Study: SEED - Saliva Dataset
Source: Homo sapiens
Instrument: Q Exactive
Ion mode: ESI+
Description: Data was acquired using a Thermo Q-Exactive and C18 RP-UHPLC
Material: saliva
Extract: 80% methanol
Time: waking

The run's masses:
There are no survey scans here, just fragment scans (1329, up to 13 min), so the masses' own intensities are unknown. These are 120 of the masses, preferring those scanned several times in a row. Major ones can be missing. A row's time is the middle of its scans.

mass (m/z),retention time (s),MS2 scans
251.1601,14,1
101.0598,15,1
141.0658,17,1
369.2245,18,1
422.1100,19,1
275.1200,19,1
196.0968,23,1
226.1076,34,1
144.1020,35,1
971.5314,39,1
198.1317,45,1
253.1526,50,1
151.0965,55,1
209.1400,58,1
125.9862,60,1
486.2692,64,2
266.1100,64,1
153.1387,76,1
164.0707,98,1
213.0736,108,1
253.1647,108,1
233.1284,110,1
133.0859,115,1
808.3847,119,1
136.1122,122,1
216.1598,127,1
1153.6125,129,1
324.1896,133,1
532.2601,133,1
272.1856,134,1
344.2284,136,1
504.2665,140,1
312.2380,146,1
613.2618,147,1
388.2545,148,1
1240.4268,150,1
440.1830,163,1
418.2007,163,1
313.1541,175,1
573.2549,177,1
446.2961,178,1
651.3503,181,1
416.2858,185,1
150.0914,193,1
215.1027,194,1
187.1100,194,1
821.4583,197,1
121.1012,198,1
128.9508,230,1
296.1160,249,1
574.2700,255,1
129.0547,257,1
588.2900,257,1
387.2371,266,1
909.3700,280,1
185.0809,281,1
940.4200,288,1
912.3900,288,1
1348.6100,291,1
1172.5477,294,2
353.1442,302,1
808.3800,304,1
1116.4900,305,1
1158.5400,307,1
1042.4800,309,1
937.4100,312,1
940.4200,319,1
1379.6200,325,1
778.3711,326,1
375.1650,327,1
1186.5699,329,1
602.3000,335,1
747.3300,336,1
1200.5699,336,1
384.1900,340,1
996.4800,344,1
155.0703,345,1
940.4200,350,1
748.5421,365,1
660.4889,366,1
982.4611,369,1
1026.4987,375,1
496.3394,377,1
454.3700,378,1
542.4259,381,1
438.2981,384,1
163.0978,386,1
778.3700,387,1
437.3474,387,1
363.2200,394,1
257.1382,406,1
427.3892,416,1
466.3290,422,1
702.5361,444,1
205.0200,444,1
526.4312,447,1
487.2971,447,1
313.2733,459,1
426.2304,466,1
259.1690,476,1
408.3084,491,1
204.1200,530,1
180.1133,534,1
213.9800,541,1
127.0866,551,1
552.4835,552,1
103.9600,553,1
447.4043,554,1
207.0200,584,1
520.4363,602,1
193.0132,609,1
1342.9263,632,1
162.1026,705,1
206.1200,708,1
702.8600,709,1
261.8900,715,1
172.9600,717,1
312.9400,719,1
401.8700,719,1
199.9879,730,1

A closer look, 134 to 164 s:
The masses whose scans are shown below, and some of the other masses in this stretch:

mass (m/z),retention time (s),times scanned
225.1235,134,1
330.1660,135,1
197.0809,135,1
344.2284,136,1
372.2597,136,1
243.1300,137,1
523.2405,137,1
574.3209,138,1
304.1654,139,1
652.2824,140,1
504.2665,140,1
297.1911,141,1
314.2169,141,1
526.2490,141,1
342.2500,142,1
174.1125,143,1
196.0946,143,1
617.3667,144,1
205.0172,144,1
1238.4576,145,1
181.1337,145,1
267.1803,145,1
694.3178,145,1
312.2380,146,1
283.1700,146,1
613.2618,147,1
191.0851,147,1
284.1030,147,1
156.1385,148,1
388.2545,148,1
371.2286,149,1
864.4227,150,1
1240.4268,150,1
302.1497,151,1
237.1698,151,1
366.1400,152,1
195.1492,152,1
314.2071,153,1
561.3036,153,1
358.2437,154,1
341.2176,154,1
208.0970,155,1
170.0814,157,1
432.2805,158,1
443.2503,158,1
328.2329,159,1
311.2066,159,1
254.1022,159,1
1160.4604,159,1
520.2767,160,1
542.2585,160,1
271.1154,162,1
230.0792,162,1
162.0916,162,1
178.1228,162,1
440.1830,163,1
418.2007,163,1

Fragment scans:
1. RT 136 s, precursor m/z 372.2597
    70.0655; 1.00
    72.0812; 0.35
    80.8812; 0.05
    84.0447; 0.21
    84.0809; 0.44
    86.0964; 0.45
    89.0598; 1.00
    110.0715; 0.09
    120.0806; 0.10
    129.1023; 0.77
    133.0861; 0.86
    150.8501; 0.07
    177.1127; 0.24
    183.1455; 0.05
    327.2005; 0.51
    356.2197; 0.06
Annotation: Ion formula C16H38NO8+; adduct and structure open. Class: Organooxygen compounds. This scan alone may not settle the call.
Peak assignments:
- m/z 327.2005 C14H31O8+ loss of C2H7N
- m/z 177.1127 C8H17O4+
- m/z 133.0861 C6H13O3+
- m/z 89.0598 C4H9O2+

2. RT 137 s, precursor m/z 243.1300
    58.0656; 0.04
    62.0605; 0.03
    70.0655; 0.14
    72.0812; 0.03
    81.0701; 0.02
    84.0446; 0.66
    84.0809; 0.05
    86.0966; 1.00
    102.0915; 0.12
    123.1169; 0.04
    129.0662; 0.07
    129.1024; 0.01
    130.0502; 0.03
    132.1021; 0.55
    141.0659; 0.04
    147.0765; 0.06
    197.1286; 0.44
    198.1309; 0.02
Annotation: By mass alone: 147.0765 C5H11N2O3+, 132.1021 C6H14NO2+, 102.0915 C5H12NO+, 86.0966 C5H12N+, 70.0655 C4H8N+. Possible markers: 86.0966 (leucine or isoleucine immonium).

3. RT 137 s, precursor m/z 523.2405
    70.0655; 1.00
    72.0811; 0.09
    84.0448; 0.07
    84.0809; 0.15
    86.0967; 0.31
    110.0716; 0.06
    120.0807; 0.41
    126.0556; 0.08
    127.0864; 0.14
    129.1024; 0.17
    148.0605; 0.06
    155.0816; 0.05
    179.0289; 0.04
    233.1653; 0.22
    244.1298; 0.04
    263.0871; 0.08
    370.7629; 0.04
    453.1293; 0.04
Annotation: By mass alone: 148.0605 C5H10NO4+, 129.1024 C6H13N2O+, 127.0864 C6H11N2O+, 126.0556 C6H8NO2+, 120.0807 C8H10N+, 110.0716 C5H8N3+, 86.0967 C5H12N+, 84.0809 C5H10N+, 84.0448 C4H6NO+, 72.0811 C4H10N+, 70.0655 C4H8N+. Possible markers: 120.0807 (phenylalanine immonium), 86.0967 (leucine or isoleucine immonium), 70.0655 (proline immonium).

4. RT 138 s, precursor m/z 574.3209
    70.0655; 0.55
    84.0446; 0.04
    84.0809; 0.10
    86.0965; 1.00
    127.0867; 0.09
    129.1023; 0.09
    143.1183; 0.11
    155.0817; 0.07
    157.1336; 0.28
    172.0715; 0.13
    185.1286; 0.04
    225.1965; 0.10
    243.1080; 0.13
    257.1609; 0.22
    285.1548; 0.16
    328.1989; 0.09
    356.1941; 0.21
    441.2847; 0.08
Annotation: Ion C24H44N7O9+, likely [M+H]+ of C24H43N7O9; structure open.
Peak assignments:
- m/z 356.1941 C15H26N5O5+
- m/z 328.1989 C14H26N5O4+
- m/z 285.1548 C11H25O8+
- m/z 257.1609 C11H21N4O3+
- m/z 243.1080 C8H19O8+
- m/z 225.1965 C13H25N2O+
- m/z 185.1286 C9H17N2O2+
- m/z 172.0715 C6H10N3O3+
- m/z 157.1336 C8H17N2O+
- m/z 155.0817 C7H11N2O2+
- m/z 143.1183 C7H15N2O+
- m/z 129.1023 C6H13N2O+
- m/z 127.0867 C6H11N2O+
- m/z 86.0965 C5H12N+
- m/z 84.0809 C5H10N+
- m/z 70.0655 C4H8N+

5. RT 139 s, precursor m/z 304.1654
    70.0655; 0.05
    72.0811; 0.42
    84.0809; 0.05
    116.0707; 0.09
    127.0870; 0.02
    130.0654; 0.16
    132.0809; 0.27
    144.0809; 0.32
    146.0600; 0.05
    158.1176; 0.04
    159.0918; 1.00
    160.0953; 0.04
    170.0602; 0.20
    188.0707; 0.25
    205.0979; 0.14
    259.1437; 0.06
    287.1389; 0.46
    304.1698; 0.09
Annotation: Likely tryptophylvaline, CC(C)C(NC(=O)C(N)Cc1c[nH]c2ccccc12)C(=O)O or a close isomer (C16H21N3O3, [M+H]+).
Peak assignments:
- m/z 287.1389 C16H19N2O3+ loss of NH3
- m/z 259.1437 C15H19N2O2+ loss of CH3NO
- m/z 205.0979 C11H13N2O2+ loss of C5H9NO
- m/z 188.0707 C11H10NO2+ loss of C5H12N2O
- m/z 170.0602 C11H8NO+ loss of C5H14N2O2
- m/z 159.0918 C10H11N2+ loss of C6H11NO3
- m/z 146.0600 C9H8NO+ loss of C7H14N2O2
- m/z 144.0809 C10H10N+ loss of C6H12N2O3
- m/z 132.0809 C9H10N+ loss of C7H12N2O3
- m/z 130.0654 C9H8N+ loss of C7H14N2O3
- m/z 116.0707 C5H10NO2+ loss of C11H12N2O
- m/z 84.0809 C5H10N+
- m/z 72.0811 C4H10N+
- m/z 70.0655 C4H8N+

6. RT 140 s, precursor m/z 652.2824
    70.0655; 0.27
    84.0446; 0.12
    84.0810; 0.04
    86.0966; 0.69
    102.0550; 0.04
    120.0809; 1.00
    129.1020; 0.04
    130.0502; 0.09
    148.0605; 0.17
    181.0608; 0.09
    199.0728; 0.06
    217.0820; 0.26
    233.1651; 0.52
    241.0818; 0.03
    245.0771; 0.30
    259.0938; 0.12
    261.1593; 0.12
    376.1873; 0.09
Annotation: Ion C29H42N5O12+, likely [M+H]+ of C29H41N5O12; structure open.
Peak assignments:
- m/z 376.1873 C19H26N3O5+
- m/z 261.1593 C15H21N2O2+
- m/z 245.0771 C9H13N2O6+
- m/z 233.1651 C14H21N2O+
- m/z 217.0820 C8H13N2O5+
- m/z 181.0608 C8H9N2O3+
- m/z 148.0605 C5H10NO4+
- m/z 130.0502 C5H8NO3+
- m/z 120.0809 C8H10N+
- m/z 86.0966 C5H12N+
- m/z 84.0446 C4H6NO+
- m/z 70.0655 C4H8N+
Candidates for C29H41N5O12 [M+H]+, with the chance of each:
- CCC(C)C(NC(=O)C(N)Cc1ccccc1)C(=O)NC(CC(=O)O)C(=O)NC(CCC(=O)O)C(=O)NC(CCC(=O)O)C(=O)O (in silico) 15%
- CC(C)CC(NC(=O)C(N)Cc1ccccc1)C(=O)NC(CC(=O)O)C(=O)NC(CCC(=O)O)C(=O)NC(CCC(=O)O)C(=O)O (in silico) 6%
- other 79%

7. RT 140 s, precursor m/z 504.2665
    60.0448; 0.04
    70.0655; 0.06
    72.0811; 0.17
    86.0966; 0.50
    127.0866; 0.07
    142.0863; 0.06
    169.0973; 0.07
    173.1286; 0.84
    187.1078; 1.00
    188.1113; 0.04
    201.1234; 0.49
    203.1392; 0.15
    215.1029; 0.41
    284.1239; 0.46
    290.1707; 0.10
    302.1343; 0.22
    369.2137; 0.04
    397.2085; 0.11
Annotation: Ion C21H38N5O9+, likely [M+H]+ of C21H37N5O9; structure open.
Peak assignments:
- m/z 397.2085 C18H29N4O6+ loss of C3H9NO3
- m/z 369.2137 C17H29N4O5+ loss of C4H9NO4
- m/z 302.1343 C12H20N3O6+
- m/z 290.1707 C12H24N3O5+
- m/z 284.1239 C12H18N3O5+
- m/z 215.1029 C9H15N2O4+
- m/z 203.1392 C9H19N2O3+
- m/z 201.1234 C9H17N2O3+
- m/z 187.1078 C8H15N2O3+
- m/z 173.1286 C8H17N2O2+
- m/z 169.0973 C8H13N2O2+
- m/z 142.0863 C7H12NO2+
- m/z 127.0866 C6H11N2O+
- m/z 86.0966 C5H12N+
- m/z 72.0811 C4H10N+
- m/z 70.0655 C4H8N+
- m/z 60.0448 C2H6NO+

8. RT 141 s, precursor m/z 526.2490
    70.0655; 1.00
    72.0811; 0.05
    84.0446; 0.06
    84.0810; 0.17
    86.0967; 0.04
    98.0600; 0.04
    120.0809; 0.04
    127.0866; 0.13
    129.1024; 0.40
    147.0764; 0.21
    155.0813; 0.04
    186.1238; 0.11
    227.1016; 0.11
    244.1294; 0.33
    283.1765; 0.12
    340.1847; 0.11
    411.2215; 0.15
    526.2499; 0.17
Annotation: Appears at about the same time as scan 7, and together they fit one molecule, C21H37N5O9, as [M+H]+ there and [M+Na]+ here. That would make the ion C21H37N5NaO9+.
Peak assignments:
- m/z 526.2499 precursor
- m/z 411.2215 C17H32N4NaO6+ loss of C4H5NO3
- m/z 340.1847 C14H27N3NaO5+ loss of C7H10N2O4
- m/z 283.1765 C13H23N4O3+
- m/z 244.1294 C10H18N3O4+
- m/z 227.1016 C8H13N5O3+•
- m/z 186.1238 C8H16N3O2+
- m/z 155.0813 C7H11N2O2+
- m/z 147.0764 C5H11N2O3+
- m/z 129.1024 C6H13N2O+
- m/z 127.0866 C6H11N2O+
- m/z 98.0600 C5H8NO+
- m/z 84.0810 C5H10N+
- m/z 84.0446 C4H6NO+
- m/z 72.0811 C4H10N+
- m/z 70.0655 C4H8N+

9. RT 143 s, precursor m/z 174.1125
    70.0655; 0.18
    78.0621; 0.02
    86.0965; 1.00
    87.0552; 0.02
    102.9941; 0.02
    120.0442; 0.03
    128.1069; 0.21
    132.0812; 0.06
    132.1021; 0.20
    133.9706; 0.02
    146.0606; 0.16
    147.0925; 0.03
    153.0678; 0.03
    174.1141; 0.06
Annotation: Tentatively N-acetyl-l-leucine, CC(=O)NC(CC(C)C)C(=O)O or a related isomer (C8H15NO3, [M+H]+).
Peak assignments:
- m/z 174.1141 precursor
- m/z 132.1021 C6H14NO2+ loss of C2H2O
- m/z 128.1069 C7H14NO+ loss of CH2O2
- m/z 86.0965 C5H12N+ loss of C3H4O3
- m/z 70.0655 C4H8N+ loss of C4H8O3

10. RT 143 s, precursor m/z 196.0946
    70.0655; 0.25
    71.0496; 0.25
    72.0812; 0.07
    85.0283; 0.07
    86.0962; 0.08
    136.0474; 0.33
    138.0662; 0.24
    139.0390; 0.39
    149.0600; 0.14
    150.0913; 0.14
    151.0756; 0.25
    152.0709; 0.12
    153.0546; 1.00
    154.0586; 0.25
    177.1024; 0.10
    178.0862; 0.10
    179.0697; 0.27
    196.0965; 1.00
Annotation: Elutes with scan 9, and the two masses fit one molecule, C8H15NO3, as [M+H]+ there and [M+Na]+ here. Going by this scan only: By mass alone: 152.0709 C8H10NO2+, 138.0662 C6H8N3O+, 86.0962 C5H12N+, 85.0283 C4H5O2+, 72.0812 C4H10N+, 71.0496 C4H7O+, 70.0655 C4H8N+. Possible markers: 70.0655 (proline immonium).

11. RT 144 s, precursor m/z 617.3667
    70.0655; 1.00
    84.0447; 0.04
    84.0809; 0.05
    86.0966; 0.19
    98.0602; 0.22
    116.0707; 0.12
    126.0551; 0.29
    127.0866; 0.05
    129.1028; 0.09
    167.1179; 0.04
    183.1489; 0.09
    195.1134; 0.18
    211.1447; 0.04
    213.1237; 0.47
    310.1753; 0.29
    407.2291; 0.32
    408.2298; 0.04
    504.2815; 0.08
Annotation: Ion C31H49N6O7+, likely [M+H]+ of C31H48N6O7; structure open.
Peak assignments:
- m/z 504.2815 C25H38N5O6+ loss of C6H11NO
- m/z 407.2291 C20H31N4O5+
- m/z 213.1237 C10H17N2O3+
- m/z 211.1447 C11H19N2O2+
- m/z 195.1134 C10H15N2O2+
- m/z 183.1489 C10H19N2O+
- m/z 167.1179 C9H15N2O+
- m/z 129.1028 C6H13N2O+
- m/z 127.0866 C6H11N2O+
- m/z 126.0551 C6H8NO2+
- m/z 116.0707 C5H10NO2+
- m/z 98.0602 C5H8NO+
- m/z 86.0966 C5H12N+
- m/z 84.0809 C5H10N+
- m/z 84.0447 C4H6NO+
- m/z 70.0655 C4H8N+
Candidates for C31H48N6O7 [M+H]+, with the chance of each:
- CC(C)CC(N)C(=O)N1CCCC1C(=O)N1CCCC1C(=O)N1CCCC1C(=O)N1CCCC1C(=O)N1CCCC1C(=O)O 23%
- CCC(C)C(N)C(=O)N1CCCC1C(=O)N1CCCC1C(=O)N1CCCC1C(=O)N1CCCC1C(=O)N1CCCC1C(=O)O (in silico) 12%
- other 65%

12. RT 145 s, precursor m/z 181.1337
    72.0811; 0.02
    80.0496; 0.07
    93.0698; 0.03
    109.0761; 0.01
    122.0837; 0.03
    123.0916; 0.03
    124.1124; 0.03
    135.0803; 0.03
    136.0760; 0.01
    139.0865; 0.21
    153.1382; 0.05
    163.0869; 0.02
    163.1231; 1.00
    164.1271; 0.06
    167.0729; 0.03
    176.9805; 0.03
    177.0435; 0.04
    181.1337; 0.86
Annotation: Ion C10H17N2O+, likely [M+H]+ of C10H16N2O; structure open.
Peak assignments:
- m/z 181.1337 precursor
- m/z 163.1231 C10H15N2+ loss of H2O
- m/z 153.1382 C9H17N2+ loss of CO
- m/z 139.0865 C7H11N2O+ loss of C3H6
- m/z 80.0496 C5H6N+ loss of C5H11NO

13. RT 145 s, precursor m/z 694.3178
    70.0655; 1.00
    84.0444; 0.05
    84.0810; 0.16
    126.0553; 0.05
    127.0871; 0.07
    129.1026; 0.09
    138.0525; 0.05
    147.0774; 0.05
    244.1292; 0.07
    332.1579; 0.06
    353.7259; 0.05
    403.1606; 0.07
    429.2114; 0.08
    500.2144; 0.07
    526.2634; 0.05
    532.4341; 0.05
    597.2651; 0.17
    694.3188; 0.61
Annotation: By mass alone: 129.1026 C6H13N2O+, 127.0871 C6H11N2O+, 126.0553 C6H8NO2+, 84.0810 C5H10N+, 84.0444 C4H6NO+, 70.0655 C4H8N+. Possible markers: 84.0810 (lysine or pipecolate immonium), 70.0655 (proline immonium).

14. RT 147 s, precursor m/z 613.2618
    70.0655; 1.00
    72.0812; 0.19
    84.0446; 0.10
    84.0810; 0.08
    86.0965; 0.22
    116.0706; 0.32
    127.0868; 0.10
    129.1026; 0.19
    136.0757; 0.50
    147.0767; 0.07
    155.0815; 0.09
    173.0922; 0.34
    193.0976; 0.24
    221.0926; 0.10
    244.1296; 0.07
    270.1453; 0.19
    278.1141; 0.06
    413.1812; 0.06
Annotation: Ion C29H37N6O9+, likely [M+H]+ of C29H36N6O9; structure open.
Peak assignments:
- m/z 278.1141 C13H16N3O4+
- m/z 270.1453 C12H20N3O4+
- m/z 244.1296 C10H18N3O4+
- m/z 221.0926 C11H13N2O3+
- m/z 193.0976 C10H13N2O2+
- m/z 173.0922 C7H13N2O3+
- m/z 155.0815 C7H11N2O2+
- m/z 147.0767 C5H11N2O3+
- m/z 136.0757 C8H10NO+
- m/z 129.1026 C6H13N2O+
- m/z 127.0868 C6H11N2O+
- m/z 116.0706 C5H10NO2+
- m/z 86.0965 C5H12N+
- m/z 84.0810 C5H10N+
- m/z 84.0446 C4H6NO+
- m/z 72.0812 C4H10N+
- m/z 70.0655 C4H8N+
Candidates for C29H36N6O9 [M+H]+, with the chance of each:
- NC(Cc1ccc(O)cc1)C(=O)NCC(=O)NCC(=O)NC(Cc1ccc(O)cc1)C(=O)NCC(=O)N1CCCC1C(=O)O (in silico) 9%
- NCC(=O)NC(Cc1ccc(O)cc1)C(=O)NCC(=O)NC(Cc1ccc(O)cc1)C(=O)NCC(=O)N1CCCC1C(=O)O (in silico) 6%
- other 85%

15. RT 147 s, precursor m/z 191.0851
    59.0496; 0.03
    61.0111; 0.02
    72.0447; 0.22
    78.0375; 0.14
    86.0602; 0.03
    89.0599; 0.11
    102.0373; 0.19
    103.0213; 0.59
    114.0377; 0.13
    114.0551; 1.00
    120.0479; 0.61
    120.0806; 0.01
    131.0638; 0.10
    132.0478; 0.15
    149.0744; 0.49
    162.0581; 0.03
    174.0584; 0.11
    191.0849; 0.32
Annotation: Ion C7H15N2O2S+, likely [M+H]+ of C7H14N2O2S; structure open.
Peak assignments:
- m/z 191.0849 precursor
- m/z 174.0584 C7H12NO2S+ loss of NH3
- m/z 149.0744 C5H13N2OS+ loss of C2H2O
- m/z 132.0478 C5H10NOS+ loss of C2H5NO
- m/z 131.0638 C5H11N2S+ loss of C2H4O2
- m/z 120.0479 C4H10NOS+ loss of C3H5NO
- m/z 114.0551 C5H8NO2+ loss of C2H7NS
- m/z 114.0377 C5H8NS+ loss of C2H7NO2
- m/z 103.0213 C4H7OS+ loss of C3H8N2O
- m/z 102.0373 C4H8NS+ loss of C3H7NO2
- m/z 78.0375 C2H8NS+ loss of C5H7NO2
- m/z 72.0447 C3H6NO+ loss of C4H9NOS
Candidates for C7H14N2O2S [M+H]+, with the chance of each:
- S-[2-(3-aminopropanoylamino)ethyl] ethanethioate, CC(=O)SCCNC(=O)CCN 38%
- CC(=O)NCCC(=O)SCCN (in silico) 4%
- other 58%

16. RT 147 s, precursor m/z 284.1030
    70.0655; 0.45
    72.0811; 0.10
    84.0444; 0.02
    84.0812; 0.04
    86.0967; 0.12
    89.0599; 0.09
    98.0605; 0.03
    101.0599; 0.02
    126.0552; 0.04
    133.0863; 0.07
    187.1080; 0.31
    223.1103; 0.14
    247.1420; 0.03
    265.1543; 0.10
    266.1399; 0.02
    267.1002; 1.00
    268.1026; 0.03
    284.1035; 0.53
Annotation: Best ion formula, uncertain: C15H14N3O3+. This scan alone may not settle the call.
Peak assignments:
- m/z 284.1035 precursor
- m/z 267.1002 C15H13N3O2+•
- m/z 223.1103 C14H13N3+•
- m/z 126.0552 C6H8NO2+ loss of C9H6N2O
- m/z 70.0655 C4H8N+

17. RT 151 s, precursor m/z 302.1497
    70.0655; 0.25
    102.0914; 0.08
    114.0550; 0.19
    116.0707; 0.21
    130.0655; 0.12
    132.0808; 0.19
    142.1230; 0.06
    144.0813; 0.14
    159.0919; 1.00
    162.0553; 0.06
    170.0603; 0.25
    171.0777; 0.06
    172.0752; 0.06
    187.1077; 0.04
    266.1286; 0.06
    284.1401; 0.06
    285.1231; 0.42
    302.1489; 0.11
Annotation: [M+H]+ of C16H19N3O3. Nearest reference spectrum trp-pro, NC(Cc1c[nH]c2ccccc12)C(=O)N1CCCC1C(=O)O; the fit is partial, so an isomer is as likely.
Peak assignments:
- m/z 302.1489 precursor
- m/z 285.1231 C16H17N2O3+ loss of NH3
- m/z 170.0603 C11H8NO+ loss of C5H12N2O2
- m/z 159.0919 C10H11N2+ loss of C6H9NO3
- m/z 144.0813 C10H10N+ loss of C6H10N2O3
- m/z 132.0808 C9H10N+ loss of C7H10N2O3

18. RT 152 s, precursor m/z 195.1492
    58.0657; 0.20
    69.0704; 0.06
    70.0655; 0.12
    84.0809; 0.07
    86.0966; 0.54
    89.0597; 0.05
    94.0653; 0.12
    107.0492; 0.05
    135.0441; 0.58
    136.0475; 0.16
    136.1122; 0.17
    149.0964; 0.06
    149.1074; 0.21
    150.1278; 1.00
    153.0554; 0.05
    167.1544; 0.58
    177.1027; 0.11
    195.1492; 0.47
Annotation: Ion formula C11H19N2O+; adduct and structure open.
Peak assignments:
- m/z 195.1492 precursor
- m/z 167.1544 C10H19N2+ loss of CO
- m/z 150.1278 C10H16N+ loss of CH3NO
- m/z 149.1074 C9H13N2+ loss of C2H6O
- m/z 149.0964 C10H13O+ loss of CH6N2
- m/z 136.1122 C9H14N+ loss of C2H5NO
- m/z 107.0492 C7H7O+ loss of C4H12N2
- m/z 94.0653 C6H8N+ loss of C5H11NO
- m/z 86.0966 C5H12N+ loss of C6H7NO
- m/z 84.0809 C5H10N+ loss of C6H9NO
- m/z 70.0655 C4H8N+ loss of C7H11NO
- m/z 69.0704 C5H9+ loss of C6H10N2O
- m/z 58.0657 C3H8N+ loss of C8H11NO

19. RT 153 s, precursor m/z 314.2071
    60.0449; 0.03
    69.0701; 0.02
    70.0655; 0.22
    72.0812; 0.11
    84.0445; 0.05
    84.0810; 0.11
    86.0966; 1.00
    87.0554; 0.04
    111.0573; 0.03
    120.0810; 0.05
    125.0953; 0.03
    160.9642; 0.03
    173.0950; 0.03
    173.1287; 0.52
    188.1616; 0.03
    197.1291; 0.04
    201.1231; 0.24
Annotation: Best ion formula, uncertain: C15H28N3O4+.
Peak assignments:
- m/z 201.1231 C9H17N2O3+ loss of C6H11NO
- m/z 173.1287 C8H17N2O2+ loss of C7H11NO2
- m/z 120.0810 C8H10N+ loss of C7H18N2O4
- m/z 86.0966 C5H12N+
- m/z 84.0810 C5H10N+
- m/z 84.0445 C4H6NO+
- m/z 72.0812 C4H10N+
- m/z 70.0655 C4H8N+

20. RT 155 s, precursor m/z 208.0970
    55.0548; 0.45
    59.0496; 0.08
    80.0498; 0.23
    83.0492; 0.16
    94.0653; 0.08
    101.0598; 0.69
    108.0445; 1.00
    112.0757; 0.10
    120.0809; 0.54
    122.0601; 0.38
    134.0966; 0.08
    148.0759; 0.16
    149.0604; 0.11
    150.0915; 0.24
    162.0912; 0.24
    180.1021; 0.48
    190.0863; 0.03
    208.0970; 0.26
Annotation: Ion formula C11H14NO3+; adduct and structure open.
Peak assignments:
- m/z 208.0970 precursor
- m/z 180.1021 C10H14NO2+ loss of CO
- m/z 162.0912 C10H12NO+ loss of CH2O2
- m/z 150.0915 C9H12NO+ loss of C2H2O2
- m/z 149.0604 C9H9O2+ loss of C2H5NO
- m/z 148.0759 C9H10NO+ loss of C2H4O2
- m/z 134.0966 C9H12N+ loss of C2H2O3
- m/z 122.0601 C7H8NO+ loss of C4H6O2
- m/z 120.0809 C8H10N+ loss of C3H4O3
- m/z 112.0757 C6H10NO+ loss of C5H4O2
- m/z 108.0445 C6H6NO+ loss of C5H8O2
- m/z 101.0598 C5H9O2+ loss of C6H5NO
- m/z 94.0653 C6H8N+ loss of C5H6O3
- m/z 83.0492 C5H7O+ loss of C6H7NO2
- m/z 80.0498 C5H6N+ loss of C6H8O3
- m/z 59.0496 C3H7O+ loss of C8H7NO2
- m/z 55.0548 C4H7+ loss of C7H7NO3
Candidates, with the chance of each:
- 5-[2-formyl-5-(hydroxymethyl)pyrrol-1-yl]pentanoic acid, O=Cc1ccc(CO)n1CCCCC(=O)O as [M+H-H2O]+ (in silico) 6%
- CC(C)C1C(=O)OCc2ccc(C=O)n21 as [M+H]+ 6%
- CC(CC(=O)O)Cn1c(C=O)ccc1CO as [M+H-H2O]+ (in silico) 3%
- other 85%

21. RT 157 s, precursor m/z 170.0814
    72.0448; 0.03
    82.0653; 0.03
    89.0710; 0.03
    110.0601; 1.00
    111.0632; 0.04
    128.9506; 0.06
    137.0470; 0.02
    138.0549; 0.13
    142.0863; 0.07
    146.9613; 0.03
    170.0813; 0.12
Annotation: Ion formula C8H12NO3+; adduct and structure open.
Peak assignments:
- m/z 170.0813 precursor
- m/z 142.0863 C7H12NO2+ loss of CO
- m/z 138.0549 C7H8NO2+ loss of CH4O
- m/z 110.0601 C6H8NO+ loss of C2H4O2

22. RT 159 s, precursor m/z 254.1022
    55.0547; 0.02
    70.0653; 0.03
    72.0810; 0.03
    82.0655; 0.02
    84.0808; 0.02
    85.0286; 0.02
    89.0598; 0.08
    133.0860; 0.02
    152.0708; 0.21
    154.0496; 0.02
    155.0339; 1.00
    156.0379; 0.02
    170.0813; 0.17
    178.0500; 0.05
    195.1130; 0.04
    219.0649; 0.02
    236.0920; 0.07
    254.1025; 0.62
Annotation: Ion C12H16NO5+, likely [M+H]+ of C12H15NO5; structure open.
Peak assignments:
- m/z 254.1025 precursor
- m/z 236.0920 C12H14NO4+ loss of H2O
- m/z 178.0500 C9H8NO3+ loss of C3H8O2
- m/z 170.0813 C8H12NO3+ loss of C4H4O2
- m/z 155.0339 C7H7O4+ loss of C5H9NO
- m/z 152.0708 C8H10NO2+ loss of C4H6O3
- m/z 89.0598 C4H9O2+ loss of C8H7NO3

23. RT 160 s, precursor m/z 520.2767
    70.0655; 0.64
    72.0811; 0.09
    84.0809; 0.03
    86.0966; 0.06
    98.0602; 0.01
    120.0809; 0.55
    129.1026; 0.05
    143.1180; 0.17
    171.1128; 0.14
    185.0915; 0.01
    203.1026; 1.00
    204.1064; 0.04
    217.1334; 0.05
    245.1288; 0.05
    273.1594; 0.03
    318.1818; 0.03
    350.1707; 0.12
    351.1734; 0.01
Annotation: Ion C25H38N5O7+, likely [M+H]+ of C25H37N5O7; structure open.
Peak assignments:
- m/z 350.1707 C17H24N3O5+ loss of C8H14N2O2
- m/z 245.1288 C14H17N2O2+
- m/z 217.1334 C13H17N2O+
- m/z 203.1026 C8H15N2O4+
- m/z 171.1128 C8H15N2O2+
- m/z 143.1180 C7H15N2O+
- m/z 129.1026 C6H13N2O+
- m/z 120.0809 C8H10N+
- m/z 86.0966 C5H12N+
- m/z 72.0811 C4H10N+
- m/z 70.0655 C4H8N+
Candidates for C25H37N5O7 [M+H]+, with the chance of each:
- CC(N)C(=O)NC(C(=O)NC(Cc1ccccc1)C(=O)N1CCCC1C(=O)NC(CO)C(=O)O)C(C)C (in silico) 14%
- other 86%

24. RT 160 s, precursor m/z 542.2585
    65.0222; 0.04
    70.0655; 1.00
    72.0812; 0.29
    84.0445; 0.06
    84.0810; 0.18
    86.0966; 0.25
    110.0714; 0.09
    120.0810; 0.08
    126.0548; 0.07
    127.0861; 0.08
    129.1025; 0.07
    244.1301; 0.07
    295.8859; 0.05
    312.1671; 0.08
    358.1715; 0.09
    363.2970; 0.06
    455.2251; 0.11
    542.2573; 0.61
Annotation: Comes out with scan 23, and together they fit one molecule, C25H37N5O7, as [M+H]+ there and [M+Na]+ here. That would make the ion C25H37N5NaO7+.
Peak assignments:
- m/z 542.2573 precursor
- m/z 312.1671 C13H22N5O4+
- m/z 129.1025 C6H13N2O+
- m/z 127.0861 C6H11N2O+
- m/z 126.0548 C6H8NO2+
- m/z 120.0810 C8H10N+
- m/z 110.0714 C5H8N3+
- m/z 86.0966 C5H12N+
- m/z 84.0810 C5H10N+
- m/z 84.0445 C4H6NO+
- m/z 72.0812 C4H10N+
- m/z 70.0655 C4H8N+

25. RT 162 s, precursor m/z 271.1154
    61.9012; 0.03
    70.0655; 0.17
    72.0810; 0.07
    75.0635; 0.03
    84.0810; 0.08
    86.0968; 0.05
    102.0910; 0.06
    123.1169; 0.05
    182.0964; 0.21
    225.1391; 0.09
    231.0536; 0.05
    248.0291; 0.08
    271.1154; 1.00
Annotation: By mass alone: 102.0910 C5H12NO+, 86.0968 C5H12N+, 84.0810 C5H10N+, 72.0810 C4H10N+, 70.0655 C4H8N+. Possible markers: 86.0968 (leucine or isoleucine immonium), 84.0810 (lysine or pipecolate immonium), 70.0655 (proline immonium).

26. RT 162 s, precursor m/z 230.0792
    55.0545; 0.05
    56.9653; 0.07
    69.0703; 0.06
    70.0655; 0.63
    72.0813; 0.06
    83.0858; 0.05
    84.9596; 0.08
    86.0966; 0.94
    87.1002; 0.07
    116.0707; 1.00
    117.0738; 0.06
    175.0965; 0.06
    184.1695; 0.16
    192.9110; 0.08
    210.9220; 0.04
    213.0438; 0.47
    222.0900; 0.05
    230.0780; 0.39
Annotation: Tentatively N-acetylphenylalanine, CC(=O)NC(Cc1ccccc1)C(=O)O (C11H13NO3, [M+Na]+). Class: Carboxylic acids and derivatives. Another ion of the same compound would help confirm this.
Peak assignments:
- m/z 230.0780 precursor
- m/z 116.0707 C5H10NO2+ loss of C6H3NaO
- m/z 83.0858 C6H11+ loss of C5H2NNaO3
- m/z 72.0813 C4H10N+ loss of C7H3NaO3
- m/z 70.0655 C4H8N+ loss of C7H5NaO3
- m/z 69.0703 C5H9+ loss of C6H4NNaO3
- m/z 55.0545 C4H7+ loss of C7H6NNaO3

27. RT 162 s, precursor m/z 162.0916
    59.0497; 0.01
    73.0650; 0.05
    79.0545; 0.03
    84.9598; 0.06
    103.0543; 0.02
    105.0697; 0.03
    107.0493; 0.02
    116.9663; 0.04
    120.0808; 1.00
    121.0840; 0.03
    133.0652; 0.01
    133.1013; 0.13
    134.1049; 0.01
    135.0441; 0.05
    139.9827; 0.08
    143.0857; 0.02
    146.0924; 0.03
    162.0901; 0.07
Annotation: Ion formula C10H12NO+; adduct and structure open.
Peak assignments:
- m/z 162.0901 precursor
- m/z 120.0808 C8H10N+ loss of C2H2O
- m/z 73.0650 C4H9O+ loss of C6H3N

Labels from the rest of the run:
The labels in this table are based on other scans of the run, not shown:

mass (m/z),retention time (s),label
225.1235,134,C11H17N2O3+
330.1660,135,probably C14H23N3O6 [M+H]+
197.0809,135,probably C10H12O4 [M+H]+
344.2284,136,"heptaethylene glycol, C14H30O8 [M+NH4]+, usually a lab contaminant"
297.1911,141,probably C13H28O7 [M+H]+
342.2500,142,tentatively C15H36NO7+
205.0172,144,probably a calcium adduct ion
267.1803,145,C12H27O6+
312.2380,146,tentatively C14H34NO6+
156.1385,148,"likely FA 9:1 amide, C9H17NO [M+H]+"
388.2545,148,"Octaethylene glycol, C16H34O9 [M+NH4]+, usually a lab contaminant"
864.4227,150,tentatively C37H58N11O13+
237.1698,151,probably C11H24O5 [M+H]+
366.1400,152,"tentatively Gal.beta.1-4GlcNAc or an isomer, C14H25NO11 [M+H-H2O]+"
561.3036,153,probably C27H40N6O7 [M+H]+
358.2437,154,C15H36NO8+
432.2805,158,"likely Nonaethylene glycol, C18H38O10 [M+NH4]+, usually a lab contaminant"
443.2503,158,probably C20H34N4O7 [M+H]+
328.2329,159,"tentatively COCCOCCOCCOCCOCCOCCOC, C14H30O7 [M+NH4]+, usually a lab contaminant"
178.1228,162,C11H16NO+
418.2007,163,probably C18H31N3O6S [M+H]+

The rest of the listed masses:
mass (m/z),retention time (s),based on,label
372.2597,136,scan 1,probably C16H38NO8+
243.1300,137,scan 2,unknown
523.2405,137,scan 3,unknown
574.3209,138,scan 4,probably C24H43N7O9 [M+H]+
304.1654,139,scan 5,"likely tryptophylvaline or an isomer, C16H21N3O3 [M+H]+"
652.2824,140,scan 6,probably C29H41N5O12 [M+H]+
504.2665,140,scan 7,probably C21H37N5O9 [M+H]+
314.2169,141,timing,probably [M+NH4]+ of the molecule that gives 297.1911 (C13H28O7)
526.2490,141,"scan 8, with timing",probably [M+Na]+ of the molecule that gives 504.2665 (C21H37N5O9)
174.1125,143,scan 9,"tentatively N-acetyl-l-leucine or an isomer, C8H15NO3 [M+H]+"
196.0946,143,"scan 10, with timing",probably [M+Na]+ of the molecule that gives 174.1125 (tentatively N-acetyl-l-leucine or an isomer)
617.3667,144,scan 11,probably C31H48N6O7 [M+H]+
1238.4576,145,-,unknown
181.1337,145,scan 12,probably C10H16N2O [M+H]+
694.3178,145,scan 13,unknown
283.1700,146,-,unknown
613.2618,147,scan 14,probably C29H36N6O9 [M+H]+
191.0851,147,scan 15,probably C7H14N2O2S [M+H]+
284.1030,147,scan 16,tentatively C15H14N3O3+
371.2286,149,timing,"probably [M+H]+ of the molecule that gives 388.2545 (Octaethylene glycol), usually a lab contaminant"
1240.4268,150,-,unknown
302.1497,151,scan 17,"tentatively trp-pro or an isomer, C16H19N3O3 [M+H]+"
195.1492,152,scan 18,C11H19N2O+
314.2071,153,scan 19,tentatively C15H28N3O4+
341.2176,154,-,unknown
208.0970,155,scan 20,C11H14NO3+
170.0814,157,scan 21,C8H12NO3+
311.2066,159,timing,"probably [M+H]+ of the molecule that gives 328.2329 (tentatively COCCOCCOCCOCCOCCOCCOC), usually a lab contaminant"
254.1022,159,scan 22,probably C12H15NO5 [M+H]+
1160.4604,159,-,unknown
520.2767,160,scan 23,probably C25H37N5O7 [M+H]+
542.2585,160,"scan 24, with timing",probably [M+Na]+ of the molecule that gives 520.2767 (C25H37N5O7)
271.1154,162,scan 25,unknown
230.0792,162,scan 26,"tentatively N-acetylphenylalanine, C11H13NO3 [M+Na]+"
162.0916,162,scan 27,C10H12NO+
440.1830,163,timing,probably [M+Na]+ of the molecule that gives 418.2007 (C18H31N3O6S)

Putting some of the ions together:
- At 140 s, 2 masses probably come from one molecule, C21H37N5O9: 504.2665 [M+H]+ and 526.2490 [M+Na]+.
- At 141 s, 2 masses probably come from one molecule, C13H28O7: 297.1911 [M+H]+ and 314.2169 [M+NH4]+.
- At 143 s, 2 masses probably come from one molecule, tentatively N-acetyl-l-leucine or an isomer (C8H15NO3): 174.1125 [M+H]+ and 196.0946 [M+Na]+.
- At 148 s, 2 masses probably come from one molecule, Octaethylene glycol (C16H34O9), usually a lab contaminant: 388.2545 [M+NH4]+ and 371.2286 [M+H]+.
- At 159 s, 2 masses probably come from one molecule, tentatively COCCOCCOCCOCCOCCOCCOC (C14H30O7), usually a lab contaminant: 328.2329 [M+NH4]+ and 311.2066 [M+H]+.
- At 160 s, 2 masses probably come from one molecule, C25H37N5O7: 520.2767 [M+H]+ and 542.2585 [M+Na]+.
- At 163 s, 2 masses probably come from one molecule, C18H31N3O6S: 418.2007 [M+H]+ and 440.1830 [M+Na]+.